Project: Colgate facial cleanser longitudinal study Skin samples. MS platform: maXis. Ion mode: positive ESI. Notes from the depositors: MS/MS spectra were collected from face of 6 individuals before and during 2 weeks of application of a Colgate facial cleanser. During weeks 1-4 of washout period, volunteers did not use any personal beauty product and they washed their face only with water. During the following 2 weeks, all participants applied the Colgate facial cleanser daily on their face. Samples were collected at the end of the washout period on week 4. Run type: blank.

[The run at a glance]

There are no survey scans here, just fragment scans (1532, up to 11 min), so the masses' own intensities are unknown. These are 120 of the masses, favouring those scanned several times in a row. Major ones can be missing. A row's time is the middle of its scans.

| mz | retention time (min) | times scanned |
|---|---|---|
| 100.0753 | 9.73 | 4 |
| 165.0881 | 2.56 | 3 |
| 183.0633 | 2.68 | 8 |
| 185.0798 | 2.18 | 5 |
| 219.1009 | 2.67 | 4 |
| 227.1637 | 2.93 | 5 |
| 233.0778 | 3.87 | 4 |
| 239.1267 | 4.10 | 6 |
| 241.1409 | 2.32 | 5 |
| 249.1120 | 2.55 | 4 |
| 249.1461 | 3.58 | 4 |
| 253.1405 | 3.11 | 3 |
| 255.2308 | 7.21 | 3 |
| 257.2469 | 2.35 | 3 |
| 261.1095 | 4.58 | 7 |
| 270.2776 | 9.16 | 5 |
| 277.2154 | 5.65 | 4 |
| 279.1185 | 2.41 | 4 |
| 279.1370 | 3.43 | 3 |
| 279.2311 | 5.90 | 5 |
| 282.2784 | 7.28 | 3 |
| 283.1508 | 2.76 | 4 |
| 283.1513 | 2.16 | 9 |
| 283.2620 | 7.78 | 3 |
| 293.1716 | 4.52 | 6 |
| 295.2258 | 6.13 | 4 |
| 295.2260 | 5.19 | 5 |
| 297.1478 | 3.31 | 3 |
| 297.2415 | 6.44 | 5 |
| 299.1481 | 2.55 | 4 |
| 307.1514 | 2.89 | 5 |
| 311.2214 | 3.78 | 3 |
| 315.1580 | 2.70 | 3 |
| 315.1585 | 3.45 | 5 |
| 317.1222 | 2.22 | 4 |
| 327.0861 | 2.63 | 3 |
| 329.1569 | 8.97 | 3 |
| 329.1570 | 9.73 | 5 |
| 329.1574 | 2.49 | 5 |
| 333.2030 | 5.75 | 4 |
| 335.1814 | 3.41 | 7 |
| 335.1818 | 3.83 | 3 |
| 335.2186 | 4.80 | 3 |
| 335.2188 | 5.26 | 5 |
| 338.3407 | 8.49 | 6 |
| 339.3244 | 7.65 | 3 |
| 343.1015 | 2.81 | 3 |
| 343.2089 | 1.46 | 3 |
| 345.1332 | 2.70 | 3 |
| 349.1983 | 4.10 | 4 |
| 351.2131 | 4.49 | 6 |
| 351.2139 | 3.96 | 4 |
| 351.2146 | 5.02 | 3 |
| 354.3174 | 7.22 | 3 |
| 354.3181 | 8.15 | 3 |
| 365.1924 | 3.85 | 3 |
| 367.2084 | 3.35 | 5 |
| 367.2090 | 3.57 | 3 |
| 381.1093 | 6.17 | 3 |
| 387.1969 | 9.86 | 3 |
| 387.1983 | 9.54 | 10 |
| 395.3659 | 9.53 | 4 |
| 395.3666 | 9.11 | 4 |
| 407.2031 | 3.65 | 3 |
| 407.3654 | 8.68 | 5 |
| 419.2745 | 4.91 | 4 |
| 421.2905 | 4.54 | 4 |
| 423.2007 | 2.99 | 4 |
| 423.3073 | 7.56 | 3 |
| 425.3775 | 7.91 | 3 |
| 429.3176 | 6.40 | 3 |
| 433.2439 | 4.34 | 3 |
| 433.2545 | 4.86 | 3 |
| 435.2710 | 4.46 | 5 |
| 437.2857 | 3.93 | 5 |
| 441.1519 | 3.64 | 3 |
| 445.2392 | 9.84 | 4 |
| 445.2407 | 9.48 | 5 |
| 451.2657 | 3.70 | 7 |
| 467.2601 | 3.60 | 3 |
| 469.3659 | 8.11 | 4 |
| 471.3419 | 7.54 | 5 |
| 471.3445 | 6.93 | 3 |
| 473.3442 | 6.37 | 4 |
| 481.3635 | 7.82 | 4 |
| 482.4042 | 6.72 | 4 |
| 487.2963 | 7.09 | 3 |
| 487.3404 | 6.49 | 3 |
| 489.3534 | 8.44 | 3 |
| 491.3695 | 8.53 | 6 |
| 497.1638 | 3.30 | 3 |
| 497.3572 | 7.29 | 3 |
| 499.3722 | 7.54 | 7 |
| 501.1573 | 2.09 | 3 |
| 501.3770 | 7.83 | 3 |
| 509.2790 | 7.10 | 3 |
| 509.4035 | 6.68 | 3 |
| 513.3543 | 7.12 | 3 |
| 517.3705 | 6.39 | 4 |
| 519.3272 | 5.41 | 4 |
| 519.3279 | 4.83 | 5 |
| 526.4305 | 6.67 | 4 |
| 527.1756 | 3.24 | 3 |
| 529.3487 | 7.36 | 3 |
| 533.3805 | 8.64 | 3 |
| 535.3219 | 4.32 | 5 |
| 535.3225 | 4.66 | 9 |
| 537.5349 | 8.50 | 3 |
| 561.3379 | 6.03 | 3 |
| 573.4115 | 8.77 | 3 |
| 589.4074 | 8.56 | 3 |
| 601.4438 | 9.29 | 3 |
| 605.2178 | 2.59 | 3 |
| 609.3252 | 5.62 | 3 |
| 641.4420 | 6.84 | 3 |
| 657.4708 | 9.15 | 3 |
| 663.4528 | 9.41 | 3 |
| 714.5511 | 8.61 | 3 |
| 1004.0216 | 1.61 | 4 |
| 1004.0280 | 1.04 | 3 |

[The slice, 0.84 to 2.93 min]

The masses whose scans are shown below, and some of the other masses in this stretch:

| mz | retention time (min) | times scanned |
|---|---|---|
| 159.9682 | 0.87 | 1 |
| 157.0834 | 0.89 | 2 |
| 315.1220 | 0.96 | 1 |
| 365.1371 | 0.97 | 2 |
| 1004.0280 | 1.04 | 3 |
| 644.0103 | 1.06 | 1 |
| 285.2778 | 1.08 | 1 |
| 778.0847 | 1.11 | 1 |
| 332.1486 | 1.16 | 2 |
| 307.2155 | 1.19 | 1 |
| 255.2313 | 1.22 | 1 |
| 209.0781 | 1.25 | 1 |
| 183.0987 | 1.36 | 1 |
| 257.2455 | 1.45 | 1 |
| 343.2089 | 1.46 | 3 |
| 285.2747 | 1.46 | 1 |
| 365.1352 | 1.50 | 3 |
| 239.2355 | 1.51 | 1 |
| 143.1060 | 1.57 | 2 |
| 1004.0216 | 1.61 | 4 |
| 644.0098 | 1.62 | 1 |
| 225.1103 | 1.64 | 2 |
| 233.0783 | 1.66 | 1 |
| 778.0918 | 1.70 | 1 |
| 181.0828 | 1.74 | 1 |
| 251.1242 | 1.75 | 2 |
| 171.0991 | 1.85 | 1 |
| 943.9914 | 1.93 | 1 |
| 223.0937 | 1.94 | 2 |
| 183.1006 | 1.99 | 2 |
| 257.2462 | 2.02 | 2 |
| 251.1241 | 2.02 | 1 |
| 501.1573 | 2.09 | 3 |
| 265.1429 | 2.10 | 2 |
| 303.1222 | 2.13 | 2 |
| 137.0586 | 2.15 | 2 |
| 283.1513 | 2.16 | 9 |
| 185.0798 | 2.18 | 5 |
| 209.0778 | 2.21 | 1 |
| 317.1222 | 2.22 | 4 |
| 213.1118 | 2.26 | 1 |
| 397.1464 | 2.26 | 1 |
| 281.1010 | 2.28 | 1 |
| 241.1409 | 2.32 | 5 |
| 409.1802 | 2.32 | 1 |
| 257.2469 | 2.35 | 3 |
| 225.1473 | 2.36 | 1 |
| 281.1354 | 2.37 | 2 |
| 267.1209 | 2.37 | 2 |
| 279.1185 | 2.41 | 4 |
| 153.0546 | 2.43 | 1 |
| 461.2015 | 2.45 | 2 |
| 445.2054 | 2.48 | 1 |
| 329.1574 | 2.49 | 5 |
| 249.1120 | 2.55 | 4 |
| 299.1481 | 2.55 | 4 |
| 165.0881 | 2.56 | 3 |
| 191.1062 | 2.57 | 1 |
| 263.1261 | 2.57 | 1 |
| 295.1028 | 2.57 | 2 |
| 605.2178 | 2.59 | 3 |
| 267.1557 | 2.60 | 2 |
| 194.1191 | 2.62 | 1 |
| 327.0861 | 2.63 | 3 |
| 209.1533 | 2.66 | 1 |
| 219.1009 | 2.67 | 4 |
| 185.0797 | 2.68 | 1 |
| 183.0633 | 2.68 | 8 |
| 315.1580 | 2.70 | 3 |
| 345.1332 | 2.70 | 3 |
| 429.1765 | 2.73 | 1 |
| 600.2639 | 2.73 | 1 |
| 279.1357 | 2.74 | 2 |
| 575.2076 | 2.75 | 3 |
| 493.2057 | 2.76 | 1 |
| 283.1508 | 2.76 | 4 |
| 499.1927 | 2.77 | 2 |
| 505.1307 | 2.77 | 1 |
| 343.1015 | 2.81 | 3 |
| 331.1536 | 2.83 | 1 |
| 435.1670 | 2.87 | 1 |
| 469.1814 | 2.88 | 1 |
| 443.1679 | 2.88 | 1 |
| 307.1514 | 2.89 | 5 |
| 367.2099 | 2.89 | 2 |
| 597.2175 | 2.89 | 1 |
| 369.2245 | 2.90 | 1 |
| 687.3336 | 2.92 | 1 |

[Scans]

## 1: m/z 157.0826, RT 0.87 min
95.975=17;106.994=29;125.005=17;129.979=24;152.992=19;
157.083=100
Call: Ion formula probably C6H14NaO3+. This spectrum alone may not be enough to confirm it.

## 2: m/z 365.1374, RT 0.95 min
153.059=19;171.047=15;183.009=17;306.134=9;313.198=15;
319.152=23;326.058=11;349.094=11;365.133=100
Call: Ion formula probably C20H22NaO5+. This ion alone may not settle the call.

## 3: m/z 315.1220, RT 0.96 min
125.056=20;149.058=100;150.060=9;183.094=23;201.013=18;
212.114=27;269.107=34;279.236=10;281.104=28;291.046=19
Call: The ion is C18H19O5+. A better scan would help confirm this. Some main peaks are unassigned, so the spectrum may be mixed.

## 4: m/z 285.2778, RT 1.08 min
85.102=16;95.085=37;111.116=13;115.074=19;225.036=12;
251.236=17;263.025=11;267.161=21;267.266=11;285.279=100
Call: Likely formula C18H36O2 ([M+H]+, ion C18H37O2+).
Peak formulas, by exact mass: 85.102: C6H13+ | 95.085: C7H11+ | 111.116: C8H15+ | 115.074: C6H11O2+ | 251.236: C17H31O+ | 267.266: C18H35O+ loss of H2O | 285.279: precursor
Ranked candidates for C18H36O2 [M+H]+: Palmityl acetate, CCCCCCCCCCCCCCCCOC(C)=O: 0.32 | 2-(4,4-dimethylpentan-2-yl)-5,7,7-trimethyloctanoic acid, CC(CCC(C(=O)O)C(C)CC(C)(C)C)CC(C)(C)C: 0.08 | 6,14-dimethyl-hexadecanoic acid, CCC(C)CCCCCCCC(C)CCCCC(=O)O: 0.04 | not listed: 0.56

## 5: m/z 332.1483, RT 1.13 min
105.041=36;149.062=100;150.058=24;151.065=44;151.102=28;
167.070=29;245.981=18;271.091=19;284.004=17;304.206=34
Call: Ion formula probably C18H22NO5+. A better scan would help confirm this. Some main peaks are unassigned, so the spectrum may be mixed.

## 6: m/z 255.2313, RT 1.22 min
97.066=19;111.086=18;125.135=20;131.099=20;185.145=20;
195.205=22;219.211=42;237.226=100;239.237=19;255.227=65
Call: Losses from the precursor: 2 H2O to 219.211. By mass alone: 97.066 C6H9O+.

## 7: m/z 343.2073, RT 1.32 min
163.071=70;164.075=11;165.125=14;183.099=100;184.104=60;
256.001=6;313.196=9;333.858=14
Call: Ion formula probably C16H32NaO6+. A better scan would help confirm this. Some main peaks are unassigned, so the spectrum may be mixed.

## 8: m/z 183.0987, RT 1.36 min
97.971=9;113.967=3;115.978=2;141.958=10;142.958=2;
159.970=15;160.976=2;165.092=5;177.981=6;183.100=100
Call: Reads as inorganic or metal-containing ion.

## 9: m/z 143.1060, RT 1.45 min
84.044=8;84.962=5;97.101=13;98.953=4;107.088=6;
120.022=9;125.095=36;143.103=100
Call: Losses from the precursor: H2O to 125.095, CH2O2 to 97.101. By mass alone: 97.101 C7H13+, 84.044 C4H6NO+.

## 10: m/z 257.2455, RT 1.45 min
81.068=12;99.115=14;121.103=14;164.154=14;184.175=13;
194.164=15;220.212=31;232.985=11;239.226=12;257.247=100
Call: Ion formula probably C16H33O2+. A better scan would help confirm this. Some main peaks are unassigned, so the spectrum may be mixed.

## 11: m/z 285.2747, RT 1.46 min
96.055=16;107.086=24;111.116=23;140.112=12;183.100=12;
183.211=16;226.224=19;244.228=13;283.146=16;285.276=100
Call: No annotation.

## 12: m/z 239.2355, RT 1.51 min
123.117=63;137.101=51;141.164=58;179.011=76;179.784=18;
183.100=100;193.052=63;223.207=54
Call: Ion formula probably C16H31O+. A better scan would help confirm this.

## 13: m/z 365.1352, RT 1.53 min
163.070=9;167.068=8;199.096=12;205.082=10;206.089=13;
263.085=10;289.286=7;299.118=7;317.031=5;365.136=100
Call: Tentatively Di(propylene glycol) dibenzoate, CC(COCC(C)OC(=O)c1ccccc1)OC(=O)c1ccccc1 or a related isomer (C20H22O5, [M+Na]+). This ion alone may not settle the call.
Peak formulas, by exact mass: 167.068: C7H12NaO3+ | 199.096: C10H15O4+ | 205.082: C10H14NaO3+ | 365.136: precursor

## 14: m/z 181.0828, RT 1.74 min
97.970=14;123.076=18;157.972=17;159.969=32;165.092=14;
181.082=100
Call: Reads as inorganic or metal-containing ion. A better scan would help confirm this.

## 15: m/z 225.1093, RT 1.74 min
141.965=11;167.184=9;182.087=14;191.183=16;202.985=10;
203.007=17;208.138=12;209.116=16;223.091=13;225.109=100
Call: Ion formula probably C10H18NaO4+. A better scan would help confirm this.

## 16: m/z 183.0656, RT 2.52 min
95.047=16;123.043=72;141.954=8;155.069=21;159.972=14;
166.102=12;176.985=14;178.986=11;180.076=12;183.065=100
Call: The ion is C9H11O4+. A better scan would help confirm this.

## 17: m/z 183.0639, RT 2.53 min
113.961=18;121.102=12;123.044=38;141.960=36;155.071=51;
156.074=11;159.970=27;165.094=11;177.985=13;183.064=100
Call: The ion is C9H11O4+. A better scan would help confirm this.

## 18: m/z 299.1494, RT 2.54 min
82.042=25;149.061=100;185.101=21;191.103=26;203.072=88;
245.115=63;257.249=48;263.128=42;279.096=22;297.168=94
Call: Ion formula probably C15H23O6+. A better scan would help confirm this. Some main peaks are unassigned, so the spectrum may be mixed.

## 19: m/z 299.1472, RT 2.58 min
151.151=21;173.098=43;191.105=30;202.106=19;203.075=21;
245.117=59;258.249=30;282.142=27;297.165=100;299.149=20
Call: Ion formula probably C15H23O6+. A better scan would help confirm this. Some main peaks are unassigned, so the spectrum may be mixed.

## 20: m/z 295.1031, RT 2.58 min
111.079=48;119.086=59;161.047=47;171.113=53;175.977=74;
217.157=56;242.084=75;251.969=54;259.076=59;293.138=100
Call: Ion formula probably C11H19O9+. A better scan would help confirm this. Some main peaks are unassigned, so the spectrum may be mixed.

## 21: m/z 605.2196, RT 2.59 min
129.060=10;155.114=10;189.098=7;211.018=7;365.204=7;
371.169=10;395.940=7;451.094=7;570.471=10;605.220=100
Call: Ion formula probably C28H38NaO13+. A better scan would help confirm this.

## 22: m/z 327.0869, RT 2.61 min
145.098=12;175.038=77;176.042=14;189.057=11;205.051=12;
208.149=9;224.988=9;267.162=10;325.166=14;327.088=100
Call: Ion formula probably C18H15O6+.

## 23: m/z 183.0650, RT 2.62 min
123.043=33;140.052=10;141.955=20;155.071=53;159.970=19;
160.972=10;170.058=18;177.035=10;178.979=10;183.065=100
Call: Tentatively Syringaldehyde, COc1cc(C=O)cc(OC)c1O or a related isomer (C9H10O4, [M+H]+).

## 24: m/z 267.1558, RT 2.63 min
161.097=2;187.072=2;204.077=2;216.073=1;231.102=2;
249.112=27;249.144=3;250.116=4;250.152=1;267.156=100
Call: The ion is C13H24NaO4+.

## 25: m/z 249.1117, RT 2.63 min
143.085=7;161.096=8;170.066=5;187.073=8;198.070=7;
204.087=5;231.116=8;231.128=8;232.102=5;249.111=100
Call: Ion formula probably C14H17O4+. A better scan would help confirm this.

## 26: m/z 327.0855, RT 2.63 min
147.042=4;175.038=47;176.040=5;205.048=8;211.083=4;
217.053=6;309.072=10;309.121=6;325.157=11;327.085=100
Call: The ion is C18H15O6+.
Peak formulas, by exact mass: 175.038: C10H7O3+ | 205.048: C11H9O4+ | 327.085: precursor

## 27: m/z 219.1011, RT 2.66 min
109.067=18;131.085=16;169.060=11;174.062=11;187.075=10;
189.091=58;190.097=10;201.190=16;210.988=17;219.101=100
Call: Ion formula probably C13H15O3+.
Peak formulas, by exact mass: 131.085: C10H11+ loss of C3H4O3 | 187.075: C12H11O2+ loss of CH4O | 189.091: C12H13O2+ loss of CH2O | 219.101: precursor
Ranked candidates for C13H14O3 [M+H]+: 10-methoxy-4a,7,8,9a-tetrahydrofuro[3,2-h][1]benzoxepine, COC1=c2occc2=CC2C=CCCOC12: 0.14 | 7-methoxy-1,8a-dimethyl-1H-naphthalene-2,6-dione, COC1=CC2(C)C(=CC1=O)C=CC(=O)C2C: 0.08 | Cc1c2c(c(CC=O)c3c1OCC3)OCC2: 0.04 | not listed: 0.74

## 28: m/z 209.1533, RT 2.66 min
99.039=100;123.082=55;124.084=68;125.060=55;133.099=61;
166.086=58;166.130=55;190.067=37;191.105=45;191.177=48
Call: Likely formula C13H20O2 ([M+H]+, ion C13H21O2+).

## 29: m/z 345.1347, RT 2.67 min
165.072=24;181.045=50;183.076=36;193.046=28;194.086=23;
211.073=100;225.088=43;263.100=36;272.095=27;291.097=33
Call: The ion is C19H21O6+. A better scan would help confirm this. Some main peaks are unassigned, so the spectrum may be mixed.

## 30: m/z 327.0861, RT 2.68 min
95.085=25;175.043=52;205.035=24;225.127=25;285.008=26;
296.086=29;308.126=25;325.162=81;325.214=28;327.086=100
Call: The ion is C18H15O6+. A better scan would help confirm this. Some main peaks are unassigned, so the spectrum may be mixed.

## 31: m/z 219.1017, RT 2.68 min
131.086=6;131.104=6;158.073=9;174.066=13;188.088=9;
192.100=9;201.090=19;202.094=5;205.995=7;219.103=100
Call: Losses from the precursor: H2O to 201.090. By mass alone: 131.086 C10H11+.

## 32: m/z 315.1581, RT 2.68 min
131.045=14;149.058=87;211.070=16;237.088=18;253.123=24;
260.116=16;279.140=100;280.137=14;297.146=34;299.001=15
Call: Likely formula C19H22O4 ([M+H]+, ion C19H23O4+). Some main peaks are unassigned, so the spectrum may be mixed.

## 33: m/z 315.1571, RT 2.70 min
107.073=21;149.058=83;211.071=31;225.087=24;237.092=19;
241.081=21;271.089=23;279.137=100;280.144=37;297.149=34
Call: Ion formula probably C19H23O4+. Some main peaks are unassigned, so the spectrum may be mixed.

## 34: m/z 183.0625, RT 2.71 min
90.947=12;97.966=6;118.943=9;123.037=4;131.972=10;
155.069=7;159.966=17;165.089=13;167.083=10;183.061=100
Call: Reads as inorganic or metal-containing ion. A better scan would help confirm this.

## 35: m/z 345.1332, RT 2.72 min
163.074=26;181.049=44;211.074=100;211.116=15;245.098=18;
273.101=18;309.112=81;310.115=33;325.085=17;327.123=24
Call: Likely formula C19H20O6 ([M+H]+, ion C19H21O6+).
Peak formulas, by exact mass: 163.074: C10H11O2+ | 181.049: C9H9O4+ | 211.074: C14H11O2+ | 309.112: C19H17O4+ loss of 2 H2O | 327.123: C19H19O5+ loss of H2O
Ranked candidates for C19H20O6 [M+H]+: CC1CC(=O)C2=C(C1)CC(O)C1(O)C2C(=O)c2cccc(O)c2C1O: 0.07 | Carpinontriol A, O=C1CC(O)C(O)Cc2ccc(O)c(c2)-c2cc(ccc2O)CC1O: 0.03 | not listed: 0.90

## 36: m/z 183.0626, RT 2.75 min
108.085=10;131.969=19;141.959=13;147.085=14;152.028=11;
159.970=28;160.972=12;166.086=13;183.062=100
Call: Reads as inorganic or metal-containing ion. A better scan would help confirm this.

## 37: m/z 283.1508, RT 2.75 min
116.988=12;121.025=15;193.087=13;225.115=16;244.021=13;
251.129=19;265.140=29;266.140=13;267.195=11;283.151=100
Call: Ion formula probably C15H23O5+. A better scan would help confirm this.

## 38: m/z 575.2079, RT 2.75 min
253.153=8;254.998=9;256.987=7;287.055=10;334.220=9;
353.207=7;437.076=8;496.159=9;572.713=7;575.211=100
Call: Ion formula probably C27H36NaO12+. A better scan would help confirm this.

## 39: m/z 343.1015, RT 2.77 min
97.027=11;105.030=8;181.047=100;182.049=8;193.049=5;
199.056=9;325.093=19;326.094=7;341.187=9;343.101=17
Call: The ion is C15H19O9+. A better scan would help confirm this. Some main peaks are unassigned, so the spectrum may be mixed.

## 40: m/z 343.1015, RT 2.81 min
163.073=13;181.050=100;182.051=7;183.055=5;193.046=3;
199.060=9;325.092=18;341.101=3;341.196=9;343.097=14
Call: Likely formula C15H18O9 ([M+H]+, ion C15H19O9+). A better scan would help confirm this.
Peak formulas, by exact mass: 181.050: C9H9O4+ | 199.060: C9H11O5+ | 325.092: C15H17O8+ loss of H2O

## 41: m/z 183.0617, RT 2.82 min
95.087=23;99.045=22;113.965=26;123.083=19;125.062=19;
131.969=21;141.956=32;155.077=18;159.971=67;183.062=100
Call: Reads as inorganic or metal-containing ion. A better scan would help confirm this.

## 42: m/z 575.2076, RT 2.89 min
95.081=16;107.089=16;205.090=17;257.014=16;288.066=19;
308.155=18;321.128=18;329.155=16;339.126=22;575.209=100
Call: Ion formula probably C27H36NaO12+. A better scan would help confirm this.

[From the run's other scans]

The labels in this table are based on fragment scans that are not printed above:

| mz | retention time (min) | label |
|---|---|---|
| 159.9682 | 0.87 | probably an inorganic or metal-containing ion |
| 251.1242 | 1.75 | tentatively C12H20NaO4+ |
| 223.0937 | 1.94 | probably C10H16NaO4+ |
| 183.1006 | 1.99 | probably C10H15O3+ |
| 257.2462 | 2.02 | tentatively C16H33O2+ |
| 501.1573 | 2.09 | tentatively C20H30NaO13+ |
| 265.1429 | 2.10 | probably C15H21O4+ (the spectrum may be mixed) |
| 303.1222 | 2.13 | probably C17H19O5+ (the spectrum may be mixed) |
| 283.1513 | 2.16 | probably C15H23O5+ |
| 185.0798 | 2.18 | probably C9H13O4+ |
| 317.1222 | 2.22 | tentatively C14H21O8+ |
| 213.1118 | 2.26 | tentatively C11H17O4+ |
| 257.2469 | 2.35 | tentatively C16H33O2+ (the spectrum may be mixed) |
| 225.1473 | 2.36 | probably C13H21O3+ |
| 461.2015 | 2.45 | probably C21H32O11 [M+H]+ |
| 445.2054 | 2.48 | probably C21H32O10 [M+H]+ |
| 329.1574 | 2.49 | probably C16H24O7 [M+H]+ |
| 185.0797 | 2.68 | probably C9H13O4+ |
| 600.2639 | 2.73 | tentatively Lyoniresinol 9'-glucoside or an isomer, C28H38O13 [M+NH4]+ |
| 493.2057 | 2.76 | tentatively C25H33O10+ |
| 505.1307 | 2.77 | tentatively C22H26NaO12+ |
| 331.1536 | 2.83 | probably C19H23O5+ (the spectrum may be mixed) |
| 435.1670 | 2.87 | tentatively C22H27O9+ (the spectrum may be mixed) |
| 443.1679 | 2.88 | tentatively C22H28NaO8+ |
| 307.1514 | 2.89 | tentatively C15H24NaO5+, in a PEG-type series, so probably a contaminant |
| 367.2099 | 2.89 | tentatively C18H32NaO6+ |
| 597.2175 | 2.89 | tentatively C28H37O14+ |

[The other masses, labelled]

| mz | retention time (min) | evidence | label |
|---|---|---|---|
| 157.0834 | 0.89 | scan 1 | tentatively C6H14NaO3+ |
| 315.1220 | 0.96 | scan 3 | probably C18H19O5+ (the spectrum may be mixed) |
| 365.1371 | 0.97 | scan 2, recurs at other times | tentatively C20H22NaO5+ (perhaps background, or a peak's tail) |
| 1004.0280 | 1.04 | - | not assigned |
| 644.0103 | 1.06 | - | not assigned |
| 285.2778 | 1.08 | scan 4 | probably C18H36O2 [M+H]+ |
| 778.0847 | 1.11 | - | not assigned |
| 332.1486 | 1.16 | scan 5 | tentatively C18H22NO5+ (the spectrum may be mixed) |
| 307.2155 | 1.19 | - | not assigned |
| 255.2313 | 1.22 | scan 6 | not assigned |
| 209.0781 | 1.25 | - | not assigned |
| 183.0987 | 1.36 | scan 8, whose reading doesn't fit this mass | not assigned |
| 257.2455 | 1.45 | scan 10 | tentatively C16H33O2+ (the spectrum may be mixed) |
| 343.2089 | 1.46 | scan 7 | tentatively C16H32NaO6+ (the spectrum may be mixed) |
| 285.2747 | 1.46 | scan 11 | not assigned |
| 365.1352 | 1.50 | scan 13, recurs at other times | tentatively Di(propylene glycol) dibenzoate or an isomer, C20H22O5 [M+Na]+, usually a lab contaminant (perhaps background, or a peak's tail) |
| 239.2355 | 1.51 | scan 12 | tentatively C16H31O+ |
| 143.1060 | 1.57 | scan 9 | not assigned |
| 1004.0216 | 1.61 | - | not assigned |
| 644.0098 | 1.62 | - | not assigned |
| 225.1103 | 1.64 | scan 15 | tentatively C10H18NaO4+ |
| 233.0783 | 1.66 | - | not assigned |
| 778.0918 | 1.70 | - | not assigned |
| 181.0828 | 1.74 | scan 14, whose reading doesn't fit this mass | not assigned |
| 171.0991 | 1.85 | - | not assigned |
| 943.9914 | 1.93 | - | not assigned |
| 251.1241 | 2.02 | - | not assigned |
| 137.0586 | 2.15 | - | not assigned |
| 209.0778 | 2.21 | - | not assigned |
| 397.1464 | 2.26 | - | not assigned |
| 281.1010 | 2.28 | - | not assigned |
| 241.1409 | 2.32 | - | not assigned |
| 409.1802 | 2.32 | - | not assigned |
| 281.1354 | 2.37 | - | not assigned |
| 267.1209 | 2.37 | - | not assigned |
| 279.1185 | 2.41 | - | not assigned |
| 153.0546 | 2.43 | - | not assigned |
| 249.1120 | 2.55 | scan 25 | tentatively C14H17O4+ |
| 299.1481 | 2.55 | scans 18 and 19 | tentatively C15H23O6+ (the spectrum may be mixed) |
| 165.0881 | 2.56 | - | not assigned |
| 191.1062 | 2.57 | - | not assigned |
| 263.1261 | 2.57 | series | likely an ethoxylated polymer, one of a series with steps of C2H4O |
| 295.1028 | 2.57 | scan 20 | tentatively C11H19O9+ (the spectrum may be mixed) |
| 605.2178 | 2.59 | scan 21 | tentatively C28H38NaO13+ |
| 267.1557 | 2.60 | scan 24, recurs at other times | probably C13H24NaO4+ (perhaps background, or a peak's tail) |
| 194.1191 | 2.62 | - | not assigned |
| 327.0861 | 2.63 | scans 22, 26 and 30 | tentatively C18H15O6+ |
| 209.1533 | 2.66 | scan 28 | probably C13H20O2 [M+H]+ |
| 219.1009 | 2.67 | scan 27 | tentatively C13H15O3+, in a PEG-type series, so probably a contaminant |
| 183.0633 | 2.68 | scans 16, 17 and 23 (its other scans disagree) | tentatively Syringaldehyde or an isomer, C9H10O4 [M+H]+ |
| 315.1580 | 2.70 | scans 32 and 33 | probably C19H22O4 [M+H]+ (the spectrum may be mixed) |
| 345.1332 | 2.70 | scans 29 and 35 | probably C19H20O6 [M+H]+ |
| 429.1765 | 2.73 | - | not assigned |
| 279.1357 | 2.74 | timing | probably [M+H-2H2O]+ of the molecule that gives 315.1580 (C19H22O4) |
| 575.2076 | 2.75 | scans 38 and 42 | tentatively C27H36NaO12+ |
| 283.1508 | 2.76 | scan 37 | tentatively C15H23O5+ |
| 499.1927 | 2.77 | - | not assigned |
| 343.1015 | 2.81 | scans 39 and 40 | probably C15H18O9 [M+H]+ |
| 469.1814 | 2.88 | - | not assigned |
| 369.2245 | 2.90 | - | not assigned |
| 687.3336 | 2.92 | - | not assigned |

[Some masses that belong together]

- At 2.70 min, 2 masses probably come from one molecule, C19H22O4: 315.1580 [M+H]+ and 279.1357 [M+H-2H2O]+.